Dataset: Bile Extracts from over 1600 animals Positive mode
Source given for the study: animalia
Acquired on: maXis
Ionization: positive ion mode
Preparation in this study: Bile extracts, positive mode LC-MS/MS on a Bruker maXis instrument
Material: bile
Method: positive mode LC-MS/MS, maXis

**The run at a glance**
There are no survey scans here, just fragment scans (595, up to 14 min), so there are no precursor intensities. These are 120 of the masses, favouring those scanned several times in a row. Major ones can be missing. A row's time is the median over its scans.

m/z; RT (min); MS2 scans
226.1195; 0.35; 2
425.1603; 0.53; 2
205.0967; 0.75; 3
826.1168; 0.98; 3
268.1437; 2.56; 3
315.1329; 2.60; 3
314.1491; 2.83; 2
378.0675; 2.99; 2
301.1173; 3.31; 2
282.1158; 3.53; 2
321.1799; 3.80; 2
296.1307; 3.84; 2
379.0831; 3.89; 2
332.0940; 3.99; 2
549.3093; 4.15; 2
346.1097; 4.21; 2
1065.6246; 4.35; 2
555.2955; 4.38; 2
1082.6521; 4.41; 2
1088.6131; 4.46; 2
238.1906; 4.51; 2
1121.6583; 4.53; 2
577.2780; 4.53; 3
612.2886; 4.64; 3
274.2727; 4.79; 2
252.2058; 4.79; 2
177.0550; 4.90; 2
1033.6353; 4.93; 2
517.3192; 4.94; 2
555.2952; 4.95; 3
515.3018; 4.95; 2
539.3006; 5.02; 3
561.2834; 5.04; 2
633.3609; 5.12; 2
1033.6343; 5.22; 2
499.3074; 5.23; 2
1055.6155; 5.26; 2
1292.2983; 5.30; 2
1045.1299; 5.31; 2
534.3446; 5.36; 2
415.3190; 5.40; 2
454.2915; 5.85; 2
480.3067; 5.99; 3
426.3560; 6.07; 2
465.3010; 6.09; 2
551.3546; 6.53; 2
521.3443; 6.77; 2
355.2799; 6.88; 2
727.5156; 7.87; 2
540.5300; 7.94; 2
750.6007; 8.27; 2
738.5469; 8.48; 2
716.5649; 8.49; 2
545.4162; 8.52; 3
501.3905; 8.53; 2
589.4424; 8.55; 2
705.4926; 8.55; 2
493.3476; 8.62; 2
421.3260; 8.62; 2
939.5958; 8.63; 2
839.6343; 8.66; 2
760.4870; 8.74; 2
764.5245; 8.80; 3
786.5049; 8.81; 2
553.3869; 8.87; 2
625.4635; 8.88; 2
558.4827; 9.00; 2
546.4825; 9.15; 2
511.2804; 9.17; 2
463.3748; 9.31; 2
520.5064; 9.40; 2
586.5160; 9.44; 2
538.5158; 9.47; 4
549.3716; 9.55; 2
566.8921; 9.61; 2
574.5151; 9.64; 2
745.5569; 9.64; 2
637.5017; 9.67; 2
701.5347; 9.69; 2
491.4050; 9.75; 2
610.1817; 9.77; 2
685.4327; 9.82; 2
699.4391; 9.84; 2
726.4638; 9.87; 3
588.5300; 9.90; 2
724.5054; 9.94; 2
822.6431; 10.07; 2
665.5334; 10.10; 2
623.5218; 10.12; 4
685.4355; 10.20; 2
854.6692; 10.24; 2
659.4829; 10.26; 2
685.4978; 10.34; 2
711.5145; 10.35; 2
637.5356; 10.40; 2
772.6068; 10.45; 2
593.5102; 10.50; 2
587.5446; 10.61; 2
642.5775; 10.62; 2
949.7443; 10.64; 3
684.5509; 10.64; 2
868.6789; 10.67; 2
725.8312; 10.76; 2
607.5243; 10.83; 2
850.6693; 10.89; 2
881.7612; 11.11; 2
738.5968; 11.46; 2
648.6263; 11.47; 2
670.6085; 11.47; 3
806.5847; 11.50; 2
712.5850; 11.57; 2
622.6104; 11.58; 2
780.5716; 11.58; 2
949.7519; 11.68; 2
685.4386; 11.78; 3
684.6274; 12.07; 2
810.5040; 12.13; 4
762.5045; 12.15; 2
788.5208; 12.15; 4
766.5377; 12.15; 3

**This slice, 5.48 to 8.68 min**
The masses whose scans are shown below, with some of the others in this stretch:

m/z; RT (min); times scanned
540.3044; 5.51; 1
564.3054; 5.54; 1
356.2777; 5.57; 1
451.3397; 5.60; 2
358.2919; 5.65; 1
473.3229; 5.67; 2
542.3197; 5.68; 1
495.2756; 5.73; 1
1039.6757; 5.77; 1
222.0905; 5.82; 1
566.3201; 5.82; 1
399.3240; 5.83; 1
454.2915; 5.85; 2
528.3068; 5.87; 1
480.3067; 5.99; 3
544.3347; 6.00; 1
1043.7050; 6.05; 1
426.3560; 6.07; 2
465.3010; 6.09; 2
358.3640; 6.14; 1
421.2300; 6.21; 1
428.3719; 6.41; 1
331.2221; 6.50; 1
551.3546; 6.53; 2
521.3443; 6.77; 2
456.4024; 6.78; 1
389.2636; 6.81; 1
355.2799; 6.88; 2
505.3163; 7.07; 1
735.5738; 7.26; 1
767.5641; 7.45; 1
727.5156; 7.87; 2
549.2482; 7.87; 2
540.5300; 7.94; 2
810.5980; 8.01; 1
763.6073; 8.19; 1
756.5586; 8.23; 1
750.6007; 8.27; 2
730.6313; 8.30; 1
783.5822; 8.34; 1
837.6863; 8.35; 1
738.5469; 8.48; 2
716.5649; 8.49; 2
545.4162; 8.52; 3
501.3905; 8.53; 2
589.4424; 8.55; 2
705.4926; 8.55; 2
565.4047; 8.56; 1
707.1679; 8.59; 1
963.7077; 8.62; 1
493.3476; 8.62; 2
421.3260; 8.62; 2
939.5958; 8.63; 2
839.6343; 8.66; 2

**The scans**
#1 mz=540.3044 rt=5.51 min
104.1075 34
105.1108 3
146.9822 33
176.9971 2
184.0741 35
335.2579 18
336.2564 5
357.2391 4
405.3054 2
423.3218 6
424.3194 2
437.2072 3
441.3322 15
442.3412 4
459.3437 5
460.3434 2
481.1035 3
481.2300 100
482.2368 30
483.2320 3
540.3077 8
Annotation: Likely the lipid LPC 18:3 (C26H48NO7P, [M+Na]+).
Fragment ions:
- 104.1075 C5H14NO+
- 146.9822 C2H5NaO4P+
- 481.2300 C23H39NaO7P+ (loss of C3H9N)
- 540.3077 C26H48NNaO7P+ precursor

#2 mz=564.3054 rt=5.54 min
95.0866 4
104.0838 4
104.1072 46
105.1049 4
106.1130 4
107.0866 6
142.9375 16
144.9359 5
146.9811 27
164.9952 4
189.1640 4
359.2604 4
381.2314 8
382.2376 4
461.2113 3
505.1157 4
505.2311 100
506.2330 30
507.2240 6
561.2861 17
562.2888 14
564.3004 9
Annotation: Likely the lipid LPC 20:5 (C28H48NO7P, [M+Na]+).
Fragment ions:
- 104.1072 C5H14NO+
- 107.0866 C8H11+
- 146.9811 C2H5NaO4P+
- 189.1640 C14H21+
- 505.2311 C25H39NaO7P+ (loss of C3H9N)
- 564.3004 C28H48NNaO7P+ precursor

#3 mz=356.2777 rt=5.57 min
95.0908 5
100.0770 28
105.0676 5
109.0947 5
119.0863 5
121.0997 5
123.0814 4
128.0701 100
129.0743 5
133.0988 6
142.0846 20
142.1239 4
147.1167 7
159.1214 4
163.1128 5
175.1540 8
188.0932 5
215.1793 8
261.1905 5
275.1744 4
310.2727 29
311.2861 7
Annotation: Likely formula C20H37NO4 ([M+H]+, ion C20H38NO4+).
Fragment ions:
- 100.0770 C5H10NO+
- 119.0863 C9H11+
- 123.0814 C8H11O+
- 128.0701 C6H10NO2+
- 142.1239 C8H16NO+
- 147.1167 C11H15+
- 163.1128 C11H15O+
- 188.0932 C8H14NO4+
- 310.2727 C19H36NO2+ (loss of CH2O2)

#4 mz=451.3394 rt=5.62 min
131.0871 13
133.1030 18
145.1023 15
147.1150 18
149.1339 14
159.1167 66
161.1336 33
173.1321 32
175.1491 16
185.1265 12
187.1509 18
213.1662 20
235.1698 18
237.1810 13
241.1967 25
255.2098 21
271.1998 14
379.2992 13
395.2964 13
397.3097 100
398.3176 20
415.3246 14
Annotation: Likely formula C27H46O5 ([M+H]+, ion C27H47O5+). Class: Steroids and steroid derivatives.
Fragment ions:
- 145.1023 C11H13+
- 159.1167 C12H15+
- 161.1336 C12H17+
- 173.1321 C13H17+
- 175.1491 C13H19+
- 235.1698 C15H23O2+
- 241.1967 C18H25+
- 379.2992 C27H39O+
- 397.3097 C27H41O2+ (loss of 3 H2O)
Chance of each structure for C27H46O5 [M+H]+:
- CC(CCCC(C)C1CCC2C3C(O)C(O)C4CC(O)CCC4(C)C3CCC12C)C(=O)O (20%)
- 1beta,3alpha,7alpha-trihydroxy-5beta-cholestan-26-oic acid, CC(CCCC(C)C1CCC2C3C(O)CC4CC(O)CC(O)C4(C)C3CCC12C)C(=O)O (18%)
- something else (62%)

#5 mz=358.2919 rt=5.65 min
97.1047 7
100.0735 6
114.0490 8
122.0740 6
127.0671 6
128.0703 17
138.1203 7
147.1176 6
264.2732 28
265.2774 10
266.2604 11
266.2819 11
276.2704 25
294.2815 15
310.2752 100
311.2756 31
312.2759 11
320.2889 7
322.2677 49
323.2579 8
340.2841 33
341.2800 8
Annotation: Best ion formula, uncertain: C20H40NO4+.
Fragment ions:
- 128.0703 C6H10NO2+
- 147.1176 C11H15+
- 266.2819 C18H36N+ (loss of C2H4O4)
- 276.2704 C19H34N+
- 294.2815 C19H36NO+ (loss of CH2O2 + H2O)
- 310.2752 C19H36NO2+ (loss of CH4O2)
- 323.2579 C20H35O3+ (loss of H2O + NH3)
- 340.2841 C20H38NO3+ (loss of H2O)

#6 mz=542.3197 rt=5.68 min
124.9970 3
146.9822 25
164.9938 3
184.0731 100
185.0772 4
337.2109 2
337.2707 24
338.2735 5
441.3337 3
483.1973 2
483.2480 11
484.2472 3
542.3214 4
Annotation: Best ion formula, uncertain: C26H50NNaO7P+. Class: Glycerophospholipids.
Fragment ions:
- 146.9822 C2H5NaO4P+
- 483.2480 C23H41NaO7P+ (loss of C3H9N)
- 542.3214 C26H50NNaO7P+ precursor

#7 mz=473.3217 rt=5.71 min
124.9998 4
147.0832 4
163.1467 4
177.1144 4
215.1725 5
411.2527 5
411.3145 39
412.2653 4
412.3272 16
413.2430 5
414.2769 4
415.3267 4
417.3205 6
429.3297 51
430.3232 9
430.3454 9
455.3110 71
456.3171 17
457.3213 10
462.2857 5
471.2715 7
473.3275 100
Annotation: Elutes with scan 4, and the two masses fit one molecule, C27H46O5, as [M+H]+ there and [M+Na]+ here. That would make the ion C27H46NaO5+.

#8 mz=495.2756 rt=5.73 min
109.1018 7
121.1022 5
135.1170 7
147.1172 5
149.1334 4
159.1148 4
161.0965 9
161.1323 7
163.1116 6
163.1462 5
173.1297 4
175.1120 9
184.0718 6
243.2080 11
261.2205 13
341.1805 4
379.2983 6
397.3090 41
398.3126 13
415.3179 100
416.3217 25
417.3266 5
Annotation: Best ion formula, uncertain: C27H43O6S+.
Fragment ions:
- 109.1018 C8H13+
- 121.1022 C9H13+
- 135.1170 C10H15+
- 147.1172 C11H15+
- 149.1334 C11H17+
- 161.0965 C11H13O+
- 161.1323 C12H17+
- 163.1116 C11H15O+
- 175.1120 C12H15O+
- 261.2205 C18H29O+
- 341.1805 C18H29O4S+
- 397.3090 C27H41O2+ (loss of H2O4S)
- 415.3179 C27H43O3+ (loss of SO3)

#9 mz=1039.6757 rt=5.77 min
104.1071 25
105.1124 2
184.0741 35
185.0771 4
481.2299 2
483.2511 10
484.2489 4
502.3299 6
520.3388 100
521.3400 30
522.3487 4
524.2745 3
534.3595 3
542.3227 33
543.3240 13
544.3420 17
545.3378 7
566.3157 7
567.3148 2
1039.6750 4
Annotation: Best ion formula, uncertain: C52H101N2O14P2+. Much of the strong signal is not assigned to this ion.

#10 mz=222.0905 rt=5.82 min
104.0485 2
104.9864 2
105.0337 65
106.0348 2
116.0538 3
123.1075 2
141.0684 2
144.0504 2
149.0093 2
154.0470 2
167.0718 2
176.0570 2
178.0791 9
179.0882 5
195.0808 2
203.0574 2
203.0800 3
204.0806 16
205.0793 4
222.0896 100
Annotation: Likely formula C15H11NO ([M+H]+, ion C15H12NO+). A better scan would help confirm this.
Fragment ions:
- 105.0337 C7H5O+
- 204.0806 C15H10N+ (loss of H2O)
- 222.0896 C15H12NO+ precursor
Chance of each structure for C15H11NO [M+H]+:
- 2,5-Diphenyloxazole, c1ccc(-c2cnc(-c3ccccc3)o2)cc1 (43%)
- 3-phenylisochromen-1-imine, N=c1oc(-c2ccccc2)cc2ccccc12 (7%)
- 3-oxo-2,3-diphenylpropanenitrile, N#CC(C(=O)c1ccccc1)c1ccccc1 (7%)
- something else (43%)

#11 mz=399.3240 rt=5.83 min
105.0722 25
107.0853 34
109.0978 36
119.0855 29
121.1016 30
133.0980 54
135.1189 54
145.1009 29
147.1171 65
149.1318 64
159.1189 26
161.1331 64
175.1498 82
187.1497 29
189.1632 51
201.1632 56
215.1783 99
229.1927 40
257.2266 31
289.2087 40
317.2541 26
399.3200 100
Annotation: By mass alone: 161.1331 C12H17+, 147.1171 C11H15+, 145.1009 C11H13+, 121.1016 C9H13+, 119.0855 C9H11+, 107.0853 C8H11+. No confident formula. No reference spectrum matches.

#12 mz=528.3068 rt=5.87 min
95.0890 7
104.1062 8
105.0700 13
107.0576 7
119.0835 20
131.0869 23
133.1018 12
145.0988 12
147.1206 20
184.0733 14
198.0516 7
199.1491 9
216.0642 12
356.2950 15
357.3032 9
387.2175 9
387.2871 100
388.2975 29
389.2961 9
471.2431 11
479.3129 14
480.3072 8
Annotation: Ion formula C27H47NO7P+; adduct and structure open. Class: Glycerophospholipids.
Fragment ions:
- 104.1062 C5H14NO+
- 105.0700 C8H9+
- 131.0869 C10H11+
- 133.1018 C10H13+
- 184.0733 C5H15NO4P+
- 198.0516 C5H13NO5P+
- 199.1491 C15H19+
- 356.2950 C24H38NO+
- 387.2871 C25H39O3+
- 388.2975 C21H43NO3P+

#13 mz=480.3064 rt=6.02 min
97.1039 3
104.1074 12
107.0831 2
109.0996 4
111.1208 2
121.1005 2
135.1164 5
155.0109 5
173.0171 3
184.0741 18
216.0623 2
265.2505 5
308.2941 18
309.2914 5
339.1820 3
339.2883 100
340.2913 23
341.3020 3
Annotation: Ion formula C23H47NO7P+; adduct and structure open. Class: Glycerophospholipids.
Fragment ions:
- 104.1074 C5H14NO+
- 135.1164 C10H15+
- 155.0109 C3H8O5P+
- 265.2505 C18H33O+
- 308.2941 C20H38NO+
- 339.2883 C21H39O3+

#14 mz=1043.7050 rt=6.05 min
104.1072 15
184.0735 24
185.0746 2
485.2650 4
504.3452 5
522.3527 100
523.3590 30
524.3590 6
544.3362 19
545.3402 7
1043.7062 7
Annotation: Ion formula C52H105N2O14P2+; adduct and structure open. Much of the strong signal is not assigned to this ion.

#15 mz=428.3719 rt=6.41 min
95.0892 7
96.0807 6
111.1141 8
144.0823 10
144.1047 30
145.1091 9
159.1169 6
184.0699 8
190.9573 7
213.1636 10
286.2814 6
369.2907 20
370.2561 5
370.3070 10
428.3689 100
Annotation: By mass alone: 159.1169 C12H15+, 96.0807 C6H10N+. No confident formula. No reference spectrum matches.

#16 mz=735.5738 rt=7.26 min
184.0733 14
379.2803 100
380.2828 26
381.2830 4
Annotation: Ion formula C42H80NaO8+; adduct and structure open. Class: Glycerolipids.
Fragment ions:
- 379.2803 C21H40NaO4+

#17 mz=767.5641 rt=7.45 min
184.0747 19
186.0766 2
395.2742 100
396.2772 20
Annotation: Best ion formula, uncertain: C42H80NaO10+.

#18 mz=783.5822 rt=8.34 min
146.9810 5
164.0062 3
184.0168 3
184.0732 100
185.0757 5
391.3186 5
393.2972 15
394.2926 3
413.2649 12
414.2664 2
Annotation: Best ion formula, uncertain: C40H84N2O10P+. Another ion of the same compound would help confirm this.
Fragment ions:
- 184.0732 C5H15NO4P+

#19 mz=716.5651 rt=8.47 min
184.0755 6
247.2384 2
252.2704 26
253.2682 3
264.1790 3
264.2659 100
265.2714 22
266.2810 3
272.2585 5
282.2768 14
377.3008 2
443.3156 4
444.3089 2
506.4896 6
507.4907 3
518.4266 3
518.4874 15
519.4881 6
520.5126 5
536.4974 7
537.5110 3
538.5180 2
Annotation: Ion formula C40H78NO9+; adduct and structure open. Much of the strong signal is not assigned to this ion.

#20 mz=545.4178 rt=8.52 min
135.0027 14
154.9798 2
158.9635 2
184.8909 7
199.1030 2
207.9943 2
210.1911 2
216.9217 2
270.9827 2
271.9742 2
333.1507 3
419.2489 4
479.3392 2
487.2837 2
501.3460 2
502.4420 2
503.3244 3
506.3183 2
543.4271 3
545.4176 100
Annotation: Best ion formula, uncertain: C32H58NaO5+. A better scan would help confirm this.

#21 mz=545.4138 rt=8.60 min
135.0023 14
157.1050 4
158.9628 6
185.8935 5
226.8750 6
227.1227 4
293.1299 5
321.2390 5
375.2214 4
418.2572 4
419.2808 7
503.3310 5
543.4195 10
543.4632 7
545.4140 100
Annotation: Best ion formula, uncertain: C32H58NaO5+. A better scan would help confirm this.

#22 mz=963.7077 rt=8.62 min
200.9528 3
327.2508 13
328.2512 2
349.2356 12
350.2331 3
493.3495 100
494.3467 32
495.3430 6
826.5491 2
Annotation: Ion formula C54H100NaO12+; adduct and structure open. Class: Glycerolipids.

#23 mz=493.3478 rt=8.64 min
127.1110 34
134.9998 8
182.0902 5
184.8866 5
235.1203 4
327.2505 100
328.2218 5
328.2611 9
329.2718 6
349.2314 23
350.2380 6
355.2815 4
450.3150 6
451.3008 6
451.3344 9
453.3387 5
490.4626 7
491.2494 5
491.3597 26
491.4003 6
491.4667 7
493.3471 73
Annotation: Best ion formula, uncertain: C27H50NaO6+.
Fragment ions:
- 127.1110 C8H15O+
- 451.3008 C24H44NaO6+ (loss of C3H6)
- 493.3471 C27H50NaO6+ precursor

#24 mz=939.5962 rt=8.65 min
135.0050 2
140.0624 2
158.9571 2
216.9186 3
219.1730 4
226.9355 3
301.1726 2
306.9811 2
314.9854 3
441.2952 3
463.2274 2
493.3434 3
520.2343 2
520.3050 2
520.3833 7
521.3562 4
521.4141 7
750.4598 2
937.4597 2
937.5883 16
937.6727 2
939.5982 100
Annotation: Best ion formula, uncertain: C51H88O13P+. A better scan would help confirm this.
Fragment ions:
- 219.1730 C15H23O+
- 521.3562 C27H54O7P+
- 521.4141 C32H58O3P+
- 939.5982 C51H88O13P+ precursor

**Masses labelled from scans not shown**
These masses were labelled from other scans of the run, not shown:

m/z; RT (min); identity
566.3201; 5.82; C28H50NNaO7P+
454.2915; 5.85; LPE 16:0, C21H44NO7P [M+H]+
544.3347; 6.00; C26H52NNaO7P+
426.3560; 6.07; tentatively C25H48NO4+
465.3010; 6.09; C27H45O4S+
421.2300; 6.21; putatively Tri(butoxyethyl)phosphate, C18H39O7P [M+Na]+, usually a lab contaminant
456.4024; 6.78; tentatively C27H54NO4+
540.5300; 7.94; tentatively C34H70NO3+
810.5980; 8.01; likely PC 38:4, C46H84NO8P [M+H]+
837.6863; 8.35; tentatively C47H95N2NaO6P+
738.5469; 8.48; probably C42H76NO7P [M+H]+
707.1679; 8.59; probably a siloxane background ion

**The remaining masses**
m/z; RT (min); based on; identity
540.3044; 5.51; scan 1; likely LPC 18:3, C26H48NO7P [M+Na]+
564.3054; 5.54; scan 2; likely LPC 20:5, C28H48NO7P [M+Na]+
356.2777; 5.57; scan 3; probably C20H37NO4 [M+H]+
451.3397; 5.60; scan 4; probably C27H46O5 [M+H]+
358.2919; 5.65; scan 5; tentatively C20H40NO4+
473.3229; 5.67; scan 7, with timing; probably [M+Na]+ of the molecule that gives 451.3397 (C27H46O5)
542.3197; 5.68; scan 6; tentatively C26H50NNaO7P+
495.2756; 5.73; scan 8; tentatively C27H43O6S+
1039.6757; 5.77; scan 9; tentatively C52H101N2O14P2+ (the spectrum may be mixed)
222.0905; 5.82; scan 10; probably C15H11NO [M+H]+
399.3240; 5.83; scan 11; unassigned
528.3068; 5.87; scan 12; C27H47NO7P+
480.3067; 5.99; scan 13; C23H47NO7P+
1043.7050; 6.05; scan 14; probably C52H105N2O14P2+ (the spectrum may be mixed)
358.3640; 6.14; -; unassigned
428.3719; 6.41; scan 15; unassigned
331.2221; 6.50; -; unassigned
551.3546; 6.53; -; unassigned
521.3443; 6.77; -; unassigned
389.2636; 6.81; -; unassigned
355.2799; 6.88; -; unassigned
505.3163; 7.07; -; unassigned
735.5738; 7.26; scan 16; C42H80NaO8+
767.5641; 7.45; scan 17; tentatively C42H80NaO10+
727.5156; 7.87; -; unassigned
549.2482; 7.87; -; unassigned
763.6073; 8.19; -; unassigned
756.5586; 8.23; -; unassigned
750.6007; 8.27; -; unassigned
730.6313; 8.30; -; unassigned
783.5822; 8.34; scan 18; tentatively C40H84N2O10P+
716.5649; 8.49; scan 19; probably C40H78NO9+ (the spectrum may be mixed)
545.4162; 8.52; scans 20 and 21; tentatively C32H58NaO5+
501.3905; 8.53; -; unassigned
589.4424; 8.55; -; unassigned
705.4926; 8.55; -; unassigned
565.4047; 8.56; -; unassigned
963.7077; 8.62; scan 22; C54H100NaO12+
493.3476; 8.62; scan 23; tentatively C27H50NaO6+
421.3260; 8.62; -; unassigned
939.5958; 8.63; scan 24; tentatively C51H88O13P+
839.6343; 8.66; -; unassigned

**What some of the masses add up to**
- At 5.60 min, 2 masses probably come from one molecule, C27H46O5: 451.3397 [M+H]+ and 473.3229 [M+Na]+.